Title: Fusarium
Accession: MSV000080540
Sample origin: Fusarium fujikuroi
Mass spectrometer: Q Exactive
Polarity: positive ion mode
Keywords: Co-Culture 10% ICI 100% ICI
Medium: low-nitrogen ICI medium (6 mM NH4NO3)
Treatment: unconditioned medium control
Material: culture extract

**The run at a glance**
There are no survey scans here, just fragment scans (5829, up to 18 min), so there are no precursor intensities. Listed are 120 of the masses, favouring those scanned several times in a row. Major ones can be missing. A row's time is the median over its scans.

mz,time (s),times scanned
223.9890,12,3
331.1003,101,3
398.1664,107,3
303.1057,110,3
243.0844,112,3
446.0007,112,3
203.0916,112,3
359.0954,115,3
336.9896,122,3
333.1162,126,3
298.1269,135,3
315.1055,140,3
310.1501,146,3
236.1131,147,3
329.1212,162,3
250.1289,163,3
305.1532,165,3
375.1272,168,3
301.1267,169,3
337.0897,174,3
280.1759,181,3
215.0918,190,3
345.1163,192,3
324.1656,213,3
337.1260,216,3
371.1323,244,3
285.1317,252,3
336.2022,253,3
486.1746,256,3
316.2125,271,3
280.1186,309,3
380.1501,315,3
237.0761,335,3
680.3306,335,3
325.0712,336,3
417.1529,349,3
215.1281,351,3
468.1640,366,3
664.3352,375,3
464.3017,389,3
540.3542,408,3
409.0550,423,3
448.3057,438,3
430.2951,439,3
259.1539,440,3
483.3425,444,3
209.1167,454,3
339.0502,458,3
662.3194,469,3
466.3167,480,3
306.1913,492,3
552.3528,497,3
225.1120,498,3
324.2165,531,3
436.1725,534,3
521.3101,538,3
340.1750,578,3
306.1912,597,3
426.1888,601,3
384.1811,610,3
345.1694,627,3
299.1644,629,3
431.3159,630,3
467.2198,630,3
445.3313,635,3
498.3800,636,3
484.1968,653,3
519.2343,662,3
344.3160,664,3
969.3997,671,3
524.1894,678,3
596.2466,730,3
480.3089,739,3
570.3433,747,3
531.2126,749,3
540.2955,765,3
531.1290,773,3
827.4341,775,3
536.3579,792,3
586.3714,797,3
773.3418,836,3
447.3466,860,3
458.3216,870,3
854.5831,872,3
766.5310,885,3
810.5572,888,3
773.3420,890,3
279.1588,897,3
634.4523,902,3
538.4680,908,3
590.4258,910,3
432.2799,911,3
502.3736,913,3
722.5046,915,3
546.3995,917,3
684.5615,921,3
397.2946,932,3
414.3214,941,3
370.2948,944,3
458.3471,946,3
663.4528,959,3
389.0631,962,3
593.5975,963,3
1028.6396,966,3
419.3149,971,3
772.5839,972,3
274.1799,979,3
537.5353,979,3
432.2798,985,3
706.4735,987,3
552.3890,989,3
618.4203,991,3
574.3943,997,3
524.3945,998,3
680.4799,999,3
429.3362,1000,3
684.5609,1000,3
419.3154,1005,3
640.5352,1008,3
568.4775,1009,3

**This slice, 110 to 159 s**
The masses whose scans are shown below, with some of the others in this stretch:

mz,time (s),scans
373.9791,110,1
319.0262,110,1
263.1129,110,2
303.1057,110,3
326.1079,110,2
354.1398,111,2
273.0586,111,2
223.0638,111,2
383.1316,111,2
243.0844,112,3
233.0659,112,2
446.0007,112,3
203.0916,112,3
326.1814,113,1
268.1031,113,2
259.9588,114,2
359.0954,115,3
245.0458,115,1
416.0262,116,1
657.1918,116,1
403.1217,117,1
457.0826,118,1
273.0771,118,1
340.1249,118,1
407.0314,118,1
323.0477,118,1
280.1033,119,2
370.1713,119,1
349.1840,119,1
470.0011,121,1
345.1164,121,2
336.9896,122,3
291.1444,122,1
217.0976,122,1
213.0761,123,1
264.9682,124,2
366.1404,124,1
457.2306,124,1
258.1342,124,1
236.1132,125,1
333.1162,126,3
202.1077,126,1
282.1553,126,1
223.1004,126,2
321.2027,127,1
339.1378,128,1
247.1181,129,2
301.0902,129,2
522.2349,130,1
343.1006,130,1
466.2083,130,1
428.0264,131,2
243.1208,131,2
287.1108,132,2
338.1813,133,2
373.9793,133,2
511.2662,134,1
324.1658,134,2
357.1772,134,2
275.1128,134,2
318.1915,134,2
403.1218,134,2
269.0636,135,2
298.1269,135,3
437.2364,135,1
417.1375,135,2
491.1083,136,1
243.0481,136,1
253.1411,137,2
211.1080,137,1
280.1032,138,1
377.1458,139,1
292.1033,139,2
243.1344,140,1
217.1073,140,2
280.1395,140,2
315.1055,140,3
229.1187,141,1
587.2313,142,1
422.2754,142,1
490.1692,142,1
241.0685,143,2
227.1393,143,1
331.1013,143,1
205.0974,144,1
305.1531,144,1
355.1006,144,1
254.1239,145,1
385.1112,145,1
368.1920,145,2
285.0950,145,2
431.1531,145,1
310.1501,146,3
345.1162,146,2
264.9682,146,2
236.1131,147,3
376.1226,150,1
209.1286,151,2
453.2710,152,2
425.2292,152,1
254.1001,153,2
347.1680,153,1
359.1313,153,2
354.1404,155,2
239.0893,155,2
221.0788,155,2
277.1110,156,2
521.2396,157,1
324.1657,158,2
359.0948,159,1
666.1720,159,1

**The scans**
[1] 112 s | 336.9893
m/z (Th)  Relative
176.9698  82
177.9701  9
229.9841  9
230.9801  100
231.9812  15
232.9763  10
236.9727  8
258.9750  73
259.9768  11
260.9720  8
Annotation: Reads as inorganic or metal-containing ion. (p = 0.80)

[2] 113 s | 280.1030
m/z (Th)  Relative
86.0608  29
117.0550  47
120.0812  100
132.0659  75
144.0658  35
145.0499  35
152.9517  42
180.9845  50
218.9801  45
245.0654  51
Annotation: Best ion formula, uncertain: C10H18NO8+. This scan alone may not settle the call. (p = 0.71)

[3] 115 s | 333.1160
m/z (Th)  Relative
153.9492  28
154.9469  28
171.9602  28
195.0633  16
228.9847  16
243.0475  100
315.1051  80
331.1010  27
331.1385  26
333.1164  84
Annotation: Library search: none. Ranked ion formulas (unconfirmed): C12H22NaO9+ 0.28; C18H21O4S+ 0.09.

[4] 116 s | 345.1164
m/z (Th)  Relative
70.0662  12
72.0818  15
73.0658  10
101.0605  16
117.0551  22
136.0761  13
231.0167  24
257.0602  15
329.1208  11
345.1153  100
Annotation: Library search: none. No formula scored well. By mass alone: 136.0761 C8H10NO+, 117.0551 C5H9O3+, 101.0605 C5H9O2+, 72.0818 C4H10N+, 70.0662 C4H8N+. Often a marker: 136.0761 (tyrosine immonium), 70.0662 (proline immonium); isomers are possible.

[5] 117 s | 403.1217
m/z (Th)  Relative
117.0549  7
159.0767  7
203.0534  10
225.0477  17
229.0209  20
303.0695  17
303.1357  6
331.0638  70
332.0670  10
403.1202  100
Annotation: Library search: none. No formula scored well. By mass alone: 159.0767 C6H11N2O3+, 117.0549 C5H9O3+.

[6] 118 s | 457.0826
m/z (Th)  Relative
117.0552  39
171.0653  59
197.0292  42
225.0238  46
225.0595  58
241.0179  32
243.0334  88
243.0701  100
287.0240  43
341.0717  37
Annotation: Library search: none. Ranked ion formulas (unconfirmed): C23H16F3N2O3S+ 0.57. Top candidate: [M+H]+ of C23H15F3N2O3S. Under C23H16F3N2O3S+: assigned product ions: 341.0717 C21H10FN2O2+, 225.0595 C11H13O3S+, 117.0552 C5H9O3+.

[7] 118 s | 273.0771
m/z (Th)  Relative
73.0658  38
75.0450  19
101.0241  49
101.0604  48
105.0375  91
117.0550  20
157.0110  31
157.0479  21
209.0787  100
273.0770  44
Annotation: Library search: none. No formula scored well. By mass alone: 117.0550 C5H9O3+, 101.0604 C5H9O2+, 101.0241 C4H5O3+, 75.0450 C3H7O2+, 73.0658 C4H9O+.

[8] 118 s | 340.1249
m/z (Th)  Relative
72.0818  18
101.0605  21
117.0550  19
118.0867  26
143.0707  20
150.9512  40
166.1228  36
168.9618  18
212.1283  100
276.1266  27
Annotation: Best ion formula, uncertain: C12H22NO10+. This scan alone may not settle the call. (p = 0.70)

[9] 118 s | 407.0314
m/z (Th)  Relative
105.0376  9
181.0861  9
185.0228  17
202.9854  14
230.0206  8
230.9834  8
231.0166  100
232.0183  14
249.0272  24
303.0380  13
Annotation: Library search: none. Ranked ion formulas (unconfirmed): C14H16ClN2O8S+ 0.22.

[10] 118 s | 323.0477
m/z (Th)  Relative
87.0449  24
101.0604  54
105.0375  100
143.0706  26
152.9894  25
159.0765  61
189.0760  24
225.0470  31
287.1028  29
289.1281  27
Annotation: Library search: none. No formula scored well. By mass alone: 101.0604 C5H9O2+, 87.0449 C4H7O2+.

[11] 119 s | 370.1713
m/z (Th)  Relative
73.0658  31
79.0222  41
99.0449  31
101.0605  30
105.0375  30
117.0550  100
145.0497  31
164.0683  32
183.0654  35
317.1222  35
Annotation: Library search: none. No formula scored well. By mass alone: 117.0550 C5H9O3+, 101.0605 C5H9O2+, 99.0449 C5H7O2+.

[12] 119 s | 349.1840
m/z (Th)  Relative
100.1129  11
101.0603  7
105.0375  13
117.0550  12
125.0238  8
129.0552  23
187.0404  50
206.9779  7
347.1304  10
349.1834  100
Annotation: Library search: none. No formula scored well. By mass alone: 129.0552 C6H9O3+, 125.0238 C6H5O3+, 117.0550 C5H9O3+, 101.0603 C5H9O2+, 100.1129 C6H14N+.

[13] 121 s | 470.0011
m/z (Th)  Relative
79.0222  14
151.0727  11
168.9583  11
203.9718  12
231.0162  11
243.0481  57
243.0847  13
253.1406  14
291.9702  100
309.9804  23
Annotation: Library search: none. No formula scored well.

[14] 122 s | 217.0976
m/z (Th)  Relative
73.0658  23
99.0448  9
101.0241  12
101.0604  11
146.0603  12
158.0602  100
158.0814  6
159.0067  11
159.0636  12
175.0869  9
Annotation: Best ion formula, uncertain: C12H13N2O2+. Another ion of the same compound would help confirm this. (p = 0.88)

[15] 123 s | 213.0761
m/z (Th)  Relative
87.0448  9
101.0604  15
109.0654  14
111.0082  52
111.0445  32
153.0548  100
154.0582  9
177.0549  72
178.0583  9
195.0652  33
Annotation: Assigned ions: 195.0652 C10H11O4+, 177.0549 C10H9O3+, 153.0548 C8H9O3+, 111.0445 C6H7O2+, 111.0082 C5H3O3+, 101.0604 C5H9O2+. C10H13O5+; most likely C10H12O5 as [M+H]+. No structure assigned. (p = 0.95).
Ranked candidates for C10H12O5 [M+H]+:
0.11 CC(=O)CC(O)Cc1cc(O)cc(=O)o1 (in silico)
0.89 other

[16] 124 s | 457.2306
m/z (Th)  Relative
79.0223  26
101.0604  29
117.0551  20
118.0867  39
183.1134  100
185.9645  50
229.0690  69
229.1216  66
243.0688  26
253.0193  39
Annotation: Best ion formula, uncertain: C20H33N4O8+. Another ion of the same compound would help confirm this. (p = 0.51)

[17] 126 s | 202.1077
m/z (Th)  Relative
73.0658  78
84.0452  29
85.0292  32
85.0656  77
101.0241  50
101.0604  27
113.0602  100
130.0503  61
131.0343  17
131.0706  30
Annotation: Best ion formula, uncertain: C9H16NO4+. Another ion of the same compound would help confirm this. (p = 0.72)

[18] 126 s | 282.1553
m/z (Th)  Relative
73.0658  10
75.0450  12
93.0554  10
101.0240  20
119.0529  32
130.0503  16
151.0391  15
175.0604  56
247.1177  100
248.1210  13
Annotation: Assigned ions: 247.1177 C11H19O6+, 151.0391 C8H7O3+, 101.0240 C4H5O3+. C11H24NO7+; most likely C11H20O7 as [M+NH4]+. No structure assigned. (p = 0.98)

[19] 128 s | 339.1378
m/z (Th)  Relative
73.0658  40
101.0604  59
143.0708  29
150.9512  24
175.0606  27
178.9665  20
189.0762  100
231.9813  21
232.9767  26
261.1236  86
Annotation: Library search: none. No formula scored well. By mass alone: 143.0708 C7H11O3+, 101.0604 C5H9O2+, 73.0658 C4H9O+.

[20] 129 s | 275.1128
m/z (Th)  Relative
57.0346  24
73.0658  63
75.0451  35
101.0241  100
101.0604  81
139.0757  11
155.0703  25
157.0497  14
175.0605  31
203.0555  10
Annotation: Assigned ions: 101.0604 C5H9O2+, 101.0241 C4H5O3+. The ion is C12H19O7+. (p = 0.92)

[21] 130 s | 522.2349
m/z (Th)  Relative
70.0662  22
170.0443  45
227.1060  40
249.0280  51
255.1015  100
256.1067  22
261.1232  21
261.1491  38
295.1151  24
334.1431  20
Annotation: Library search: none. No formula scored well.

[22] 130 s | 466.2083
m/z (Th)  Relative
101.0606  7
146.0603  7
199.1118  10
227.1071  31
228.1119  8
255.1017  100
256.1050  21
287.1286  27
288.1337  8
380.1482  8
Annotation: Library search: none. No formula scored well. By mass alone: 101.0606 C5H9O2+.

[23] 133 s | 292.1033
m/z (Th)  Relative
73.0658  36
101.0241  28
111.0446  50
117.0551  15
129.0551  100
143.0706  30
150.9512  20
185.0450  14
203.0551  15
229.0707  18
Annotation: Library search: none. Ranked ion formulas (unconfirmed): C11H18NO8+ 0.45. By mass alone: 143.0706 C7H11O3+, 129.0551 C6H9O3+, 111.0446 C6H7O2+, 101.0241 C4H5O3+, 73.0658 C4H9O+.

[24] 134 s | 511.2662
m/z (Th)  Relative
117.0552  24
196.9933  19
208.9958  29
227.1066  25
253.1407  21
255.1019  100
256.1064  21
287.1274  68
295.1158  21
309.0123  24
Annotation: Assigned ions: 295.1158 C13H20NaO6+, 255.1019 C16H15O3+, 227.1066 C15H15O2+, 117.0552 C5H9O3+. Best ion formula, uncertain: C28H40NaO7+. (p = 0.83)

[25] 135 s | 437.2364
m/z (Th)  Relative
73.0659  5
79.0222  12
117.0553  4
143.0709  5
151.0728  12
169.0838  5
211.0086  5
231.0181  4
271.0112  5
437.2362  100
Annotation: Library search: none. No formula scored well. By mass alone: 143.0709 C7H11O3+, 117.0553 C5H9O3+.

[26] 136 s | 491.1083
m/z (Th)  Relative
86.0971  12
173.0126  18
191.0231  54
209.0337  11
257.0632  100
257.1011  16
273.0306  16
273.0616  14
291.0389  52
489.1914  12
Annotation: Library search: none. Ranked ion formulas (unconfirmed): C17H23N4O11S+ 0.13. By mass alone: 86.0971 C5H12N+.

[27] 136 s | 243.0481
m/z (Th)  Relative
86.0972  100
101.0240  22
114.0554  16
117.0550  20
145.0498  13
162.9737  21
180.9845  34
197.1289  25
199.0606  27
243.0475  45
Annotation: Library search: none. No formula scored well. By mass alone: 117.0550 C5H9O3+, 101.0240 C4H5O3+.

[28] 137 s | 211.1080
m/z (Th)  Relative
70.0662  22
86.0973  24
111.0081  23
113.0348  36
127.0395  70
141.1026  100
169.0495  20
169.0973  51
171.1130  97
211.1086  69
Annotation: The ion is C10H15N2O3+. Another ion of the same compound would help confirm this. (p = 0.92)

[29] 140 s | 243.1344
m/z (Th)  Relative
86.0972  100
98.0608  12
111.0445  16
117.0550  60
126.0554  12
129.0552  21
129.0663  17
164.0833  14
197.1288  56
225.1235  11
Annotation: Assigned ions: 197.1288 C10H17N2O2+, 129.0663 C5H9N2O2+, 129.0552 C6H9O3+, 117.0550 C5H9O3+, 111.0445 C6H7O2+, 86.0972 C5H12N+. C11H19N2O4+; most likely C11H18N2O4 as [M+H]+. No structure assigned. (p = 0.96)

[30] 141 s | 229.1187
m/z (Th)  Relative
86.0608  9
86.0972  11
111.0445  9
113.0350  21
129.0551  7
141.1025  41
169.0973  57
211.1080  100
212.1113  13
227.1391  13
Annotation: The ion is C10H17N2O4+. (p = 1.00) Class: Carboxylic acids and derivatives.

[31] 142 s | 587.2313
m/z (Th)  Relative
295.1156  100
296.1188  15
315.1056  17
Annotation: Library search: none. Ranked ion formulas (unconfirmed): C25H40NaO14+ 0.67. Top candidate: [M+Na]+ of C25H40O14. Under C25H40NaO14+: peaks explained: 315.1056 C12H20NaO8+, 295.1156 C13H20NaO6+.

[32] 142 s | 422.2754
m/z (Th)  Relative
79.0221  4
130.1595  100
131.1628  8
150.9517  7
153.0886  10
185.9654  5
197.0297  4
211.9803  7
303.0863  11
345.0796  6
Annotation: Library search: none. Ranked ion formulas (unconfirmed): C20H40NO8+ 0.10. By mass alone: 130.1595 C8H20N+.

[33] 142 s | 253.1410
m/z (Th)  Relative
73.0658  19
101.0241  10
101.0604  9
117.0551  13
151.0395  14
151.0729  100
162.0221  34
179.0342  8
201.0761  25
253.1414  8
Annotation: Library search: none. No formula scored well. By mass alone: 117.0551 C5H9O3+, 101.0604 C5H9O2+, 101.0241 C4H5O3+, 73.0658 C4H9O+.

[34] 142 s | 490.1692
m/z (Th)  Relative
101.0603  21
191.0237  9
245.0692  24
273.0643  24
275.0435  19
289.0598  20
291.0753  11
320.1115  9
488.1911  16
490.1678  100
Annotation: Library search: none. No formula scored well. By mass alone: 101.0603 C5H9O2+.

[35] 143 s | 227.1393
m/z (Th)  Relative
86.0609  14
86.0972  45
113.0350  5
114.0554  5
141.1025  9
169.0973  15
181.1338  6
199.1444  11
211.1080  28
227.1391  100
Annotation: The ion is C11H19N2O3+. (p = 1.00) Class: Carboxylic acids and derivatives.

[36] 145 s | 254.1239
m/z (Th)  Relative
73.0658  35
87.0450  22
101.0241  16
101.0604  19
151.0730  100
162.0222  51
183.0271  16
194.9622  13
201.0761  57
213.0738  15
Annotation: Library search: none. No formula scored well. By mass alone: 101.0604 C5H9O2+, 87.0450 C4H7O2+, 73.0658 C4H9O+.

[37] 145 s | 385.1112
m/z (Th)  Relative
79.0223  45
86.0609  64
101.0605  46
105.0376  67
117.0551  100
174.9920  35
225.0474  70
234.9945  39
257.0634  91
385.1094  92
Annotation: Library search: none. No formula scored well. By mass alone: 117.0551 C5H9O3+, 101.0605 C5H9O2+, 86.0609 C4H8NO+.

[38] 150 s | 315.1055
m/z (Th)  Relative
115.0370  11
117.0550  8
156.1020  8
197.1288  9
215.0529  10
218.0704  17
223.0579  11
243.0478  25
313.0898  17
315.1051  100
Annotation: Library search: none. No formula scored well. By mass alone: 117.0550 C5H9O3+.

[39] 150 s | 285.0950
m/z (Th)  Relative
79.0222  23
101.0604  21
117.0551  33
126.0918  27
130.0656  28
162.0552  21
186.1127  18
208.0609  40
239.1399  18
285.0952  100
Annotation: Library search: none. No formula scored well. By mass alone: 130.0656 C9H8N+, 126.0918 C7H12NO+, 117.0551 C5H9O3+, 101.0604 C5H9O2+. Often a marker: 130.0656 (indole methylene); isomers are possible.

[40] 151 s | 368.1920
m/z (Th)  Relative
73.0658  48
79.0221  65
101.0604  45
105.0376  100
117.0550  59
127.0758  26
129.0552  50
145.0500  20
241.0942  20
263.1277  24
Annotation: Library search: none. No formula scored well. By mass alone: 129.0552 C6H9O3+, 127.0758 C7H11O2+, 117.0550 C5H9O3+, 101.0604 C5H9O2+, 73.0658 C4H9O+.

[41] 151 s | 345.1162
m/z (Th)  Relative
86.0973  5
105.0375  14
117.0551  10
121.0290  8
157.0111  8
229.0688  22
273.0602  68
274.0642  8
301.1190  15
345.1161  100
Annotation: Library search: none. No formula scored well. By mass alone: 117.0551 C5H9O3+, 86.0973 C5H12N+.

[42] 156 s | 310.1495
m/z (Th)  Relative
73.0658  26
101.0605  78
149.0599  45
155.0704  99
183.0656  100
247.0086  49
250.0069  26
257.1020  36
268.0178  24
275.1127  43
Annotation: Fragment formulas: 183.0656 C9H11O4+, 155.0704 C8H11O3+, 149.0599 C9H9O2+, 101.0605 C5H9O2+. C12H24NO8+; most likely C12H20O8 as [M+NH4]+. No structure assigned. (p = 0.84)

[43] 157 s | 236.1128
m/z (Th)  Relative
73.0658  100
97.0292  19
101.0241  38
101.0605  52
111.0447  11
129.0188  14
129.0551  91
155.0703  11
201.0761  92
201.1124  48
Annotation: Assigned product ions: 201.0761 C9H13O5+, 129.0551 C6H9O3+, 101.0605 C5H9O2+, 101.0241 C4H5O3+, 97.0292 C5H5O2+, 73.0658 C4H9O+. C9H18NO6+; most likely C9H14O6 as [M+NH4]+. No structure assigned. (p = 0.98)

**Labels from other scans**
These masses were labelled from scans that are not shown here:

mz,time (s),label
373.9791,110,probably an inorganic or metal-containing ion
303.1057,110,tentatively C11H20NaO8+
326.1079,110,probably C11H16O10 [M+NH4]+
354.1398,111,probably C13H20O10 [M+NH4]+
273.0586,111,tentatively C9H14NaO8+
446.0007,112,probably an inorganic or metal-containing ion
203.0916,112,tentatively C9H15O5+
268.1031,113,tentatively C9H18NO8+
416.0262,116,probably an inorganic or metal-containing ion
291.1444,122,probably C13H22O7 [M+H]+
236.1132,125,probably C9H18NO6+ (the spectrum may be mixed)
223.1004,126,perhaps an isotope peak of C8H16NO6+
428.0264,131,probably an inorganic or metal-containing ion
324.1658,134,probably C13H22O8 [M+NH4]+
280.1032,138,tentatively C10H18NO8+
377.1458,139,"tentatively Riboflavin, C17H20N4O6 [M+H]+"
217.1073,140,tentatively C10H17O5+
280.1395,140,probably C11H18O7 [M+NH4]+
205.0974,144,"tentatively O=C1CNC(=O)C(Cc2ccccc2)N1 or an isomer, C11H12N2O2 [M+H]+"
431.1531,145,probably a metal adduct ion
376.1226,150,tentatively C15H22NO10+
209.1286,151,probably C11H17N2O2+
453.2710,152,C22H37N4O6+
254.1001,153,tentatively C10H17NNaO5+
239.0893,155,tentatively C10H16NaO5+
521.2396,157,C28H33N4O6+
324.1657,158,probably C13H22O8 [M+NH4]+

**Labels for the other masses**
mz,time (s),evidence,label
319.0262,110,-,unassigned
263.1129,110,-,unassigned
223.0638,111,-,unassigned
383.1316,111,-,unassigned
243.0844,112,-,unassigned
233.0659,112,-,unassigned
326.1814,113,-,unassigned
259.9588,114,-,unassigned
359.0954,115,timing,probably [M+Na]+ of the molecule that gives 354.1398 (C13H20O10)
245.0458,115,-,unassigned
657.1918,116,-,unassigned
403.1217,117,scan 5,unassigned
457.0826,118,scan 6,unassigned
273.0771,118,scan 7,unassigned
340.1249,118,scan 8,tentatively C12H22NO10+
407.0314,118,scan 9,unassigned
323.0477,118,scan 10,unassigned
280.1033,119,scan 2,tentatively C10H18NO8+
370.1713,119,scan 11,unassigned
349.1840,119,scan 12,unassigned
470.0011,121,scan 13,unassigned
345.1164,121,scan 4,unassigned
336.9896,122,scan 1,probably an inorganic or metal-containing ion
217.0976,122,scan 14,tentatively C12H13N2O2+
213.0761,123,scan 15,probably C10H12O5 [M+H]+
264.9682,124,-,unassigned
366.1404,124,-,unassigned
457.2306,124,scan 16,tentatively C20H33N4O8+
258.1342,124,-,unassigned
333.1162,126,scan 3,unassigned
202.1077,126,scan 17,tentatively C9H16NO4+
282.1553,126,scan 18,probably C11H20O7 [M+NH4]+
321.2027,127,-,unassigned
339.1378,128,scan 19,unassigned
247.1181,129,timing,probably [M+H-H2O]+ of the molecule that gives 282.1553 (C11H20O7)
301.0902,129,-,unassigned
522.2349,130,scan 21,unassigned
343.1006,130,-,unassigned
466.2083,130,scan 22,unassigned
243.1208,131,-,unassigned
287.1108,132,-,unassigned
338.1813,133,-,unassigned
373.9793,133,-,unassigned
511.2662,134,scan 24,tentatively C28H40NaO7+
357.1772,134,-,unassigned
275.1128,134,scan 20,C12H19O7+
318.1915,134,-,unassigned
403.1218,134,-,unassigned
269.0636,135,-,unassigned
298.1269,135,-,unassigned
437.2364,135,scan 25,unassigned
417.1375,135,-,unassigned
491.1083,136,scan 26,unassigned
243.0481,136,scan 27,unassigned
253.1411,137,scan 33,unassigned
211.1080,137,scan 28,probably C10H15N2O3+
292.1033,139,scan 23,unassigned
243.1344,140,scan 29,probably C11H18N2O4 [M+H]+
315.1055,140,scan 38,unassigned
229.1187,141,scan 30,C10H17N2O4+
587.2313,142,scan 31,unassigned
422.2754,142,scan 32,unassigned
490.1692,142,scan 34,unassigned
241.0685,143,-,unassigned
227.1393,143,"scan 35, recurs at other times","C11H19N2O3+ (perhaps background, or a peak's tail)"
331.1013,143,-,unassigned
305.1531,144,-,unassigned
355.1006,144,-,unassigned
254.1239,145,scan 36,unassigned
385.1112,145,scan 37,unassigned
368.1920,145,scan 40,unassigned
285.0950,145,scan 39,unassigned
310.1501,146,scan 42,probably C12H20O8 [M+NH4]+
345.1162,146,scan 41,unassigned
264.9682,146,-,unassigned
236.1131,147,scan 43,probably C9H14O6 [M+NH4]+
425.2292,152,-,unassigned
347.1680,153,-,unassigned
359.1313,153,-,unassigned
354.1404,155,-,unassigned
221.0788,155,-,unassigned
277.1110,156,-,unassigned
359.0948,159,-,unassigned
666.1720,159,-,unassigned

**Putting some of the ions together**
- At 111 s, 2 masses probably come from one molecule, C13H20O10: 354.1398 [M+NH4]+ and 359.0954 [M+Na]+.
- At 126 s, 2 masses probably come from one molecule, C11H20O7: 282.1553 [M+NH4]+ and 247.1181 [M+H-H2O]+.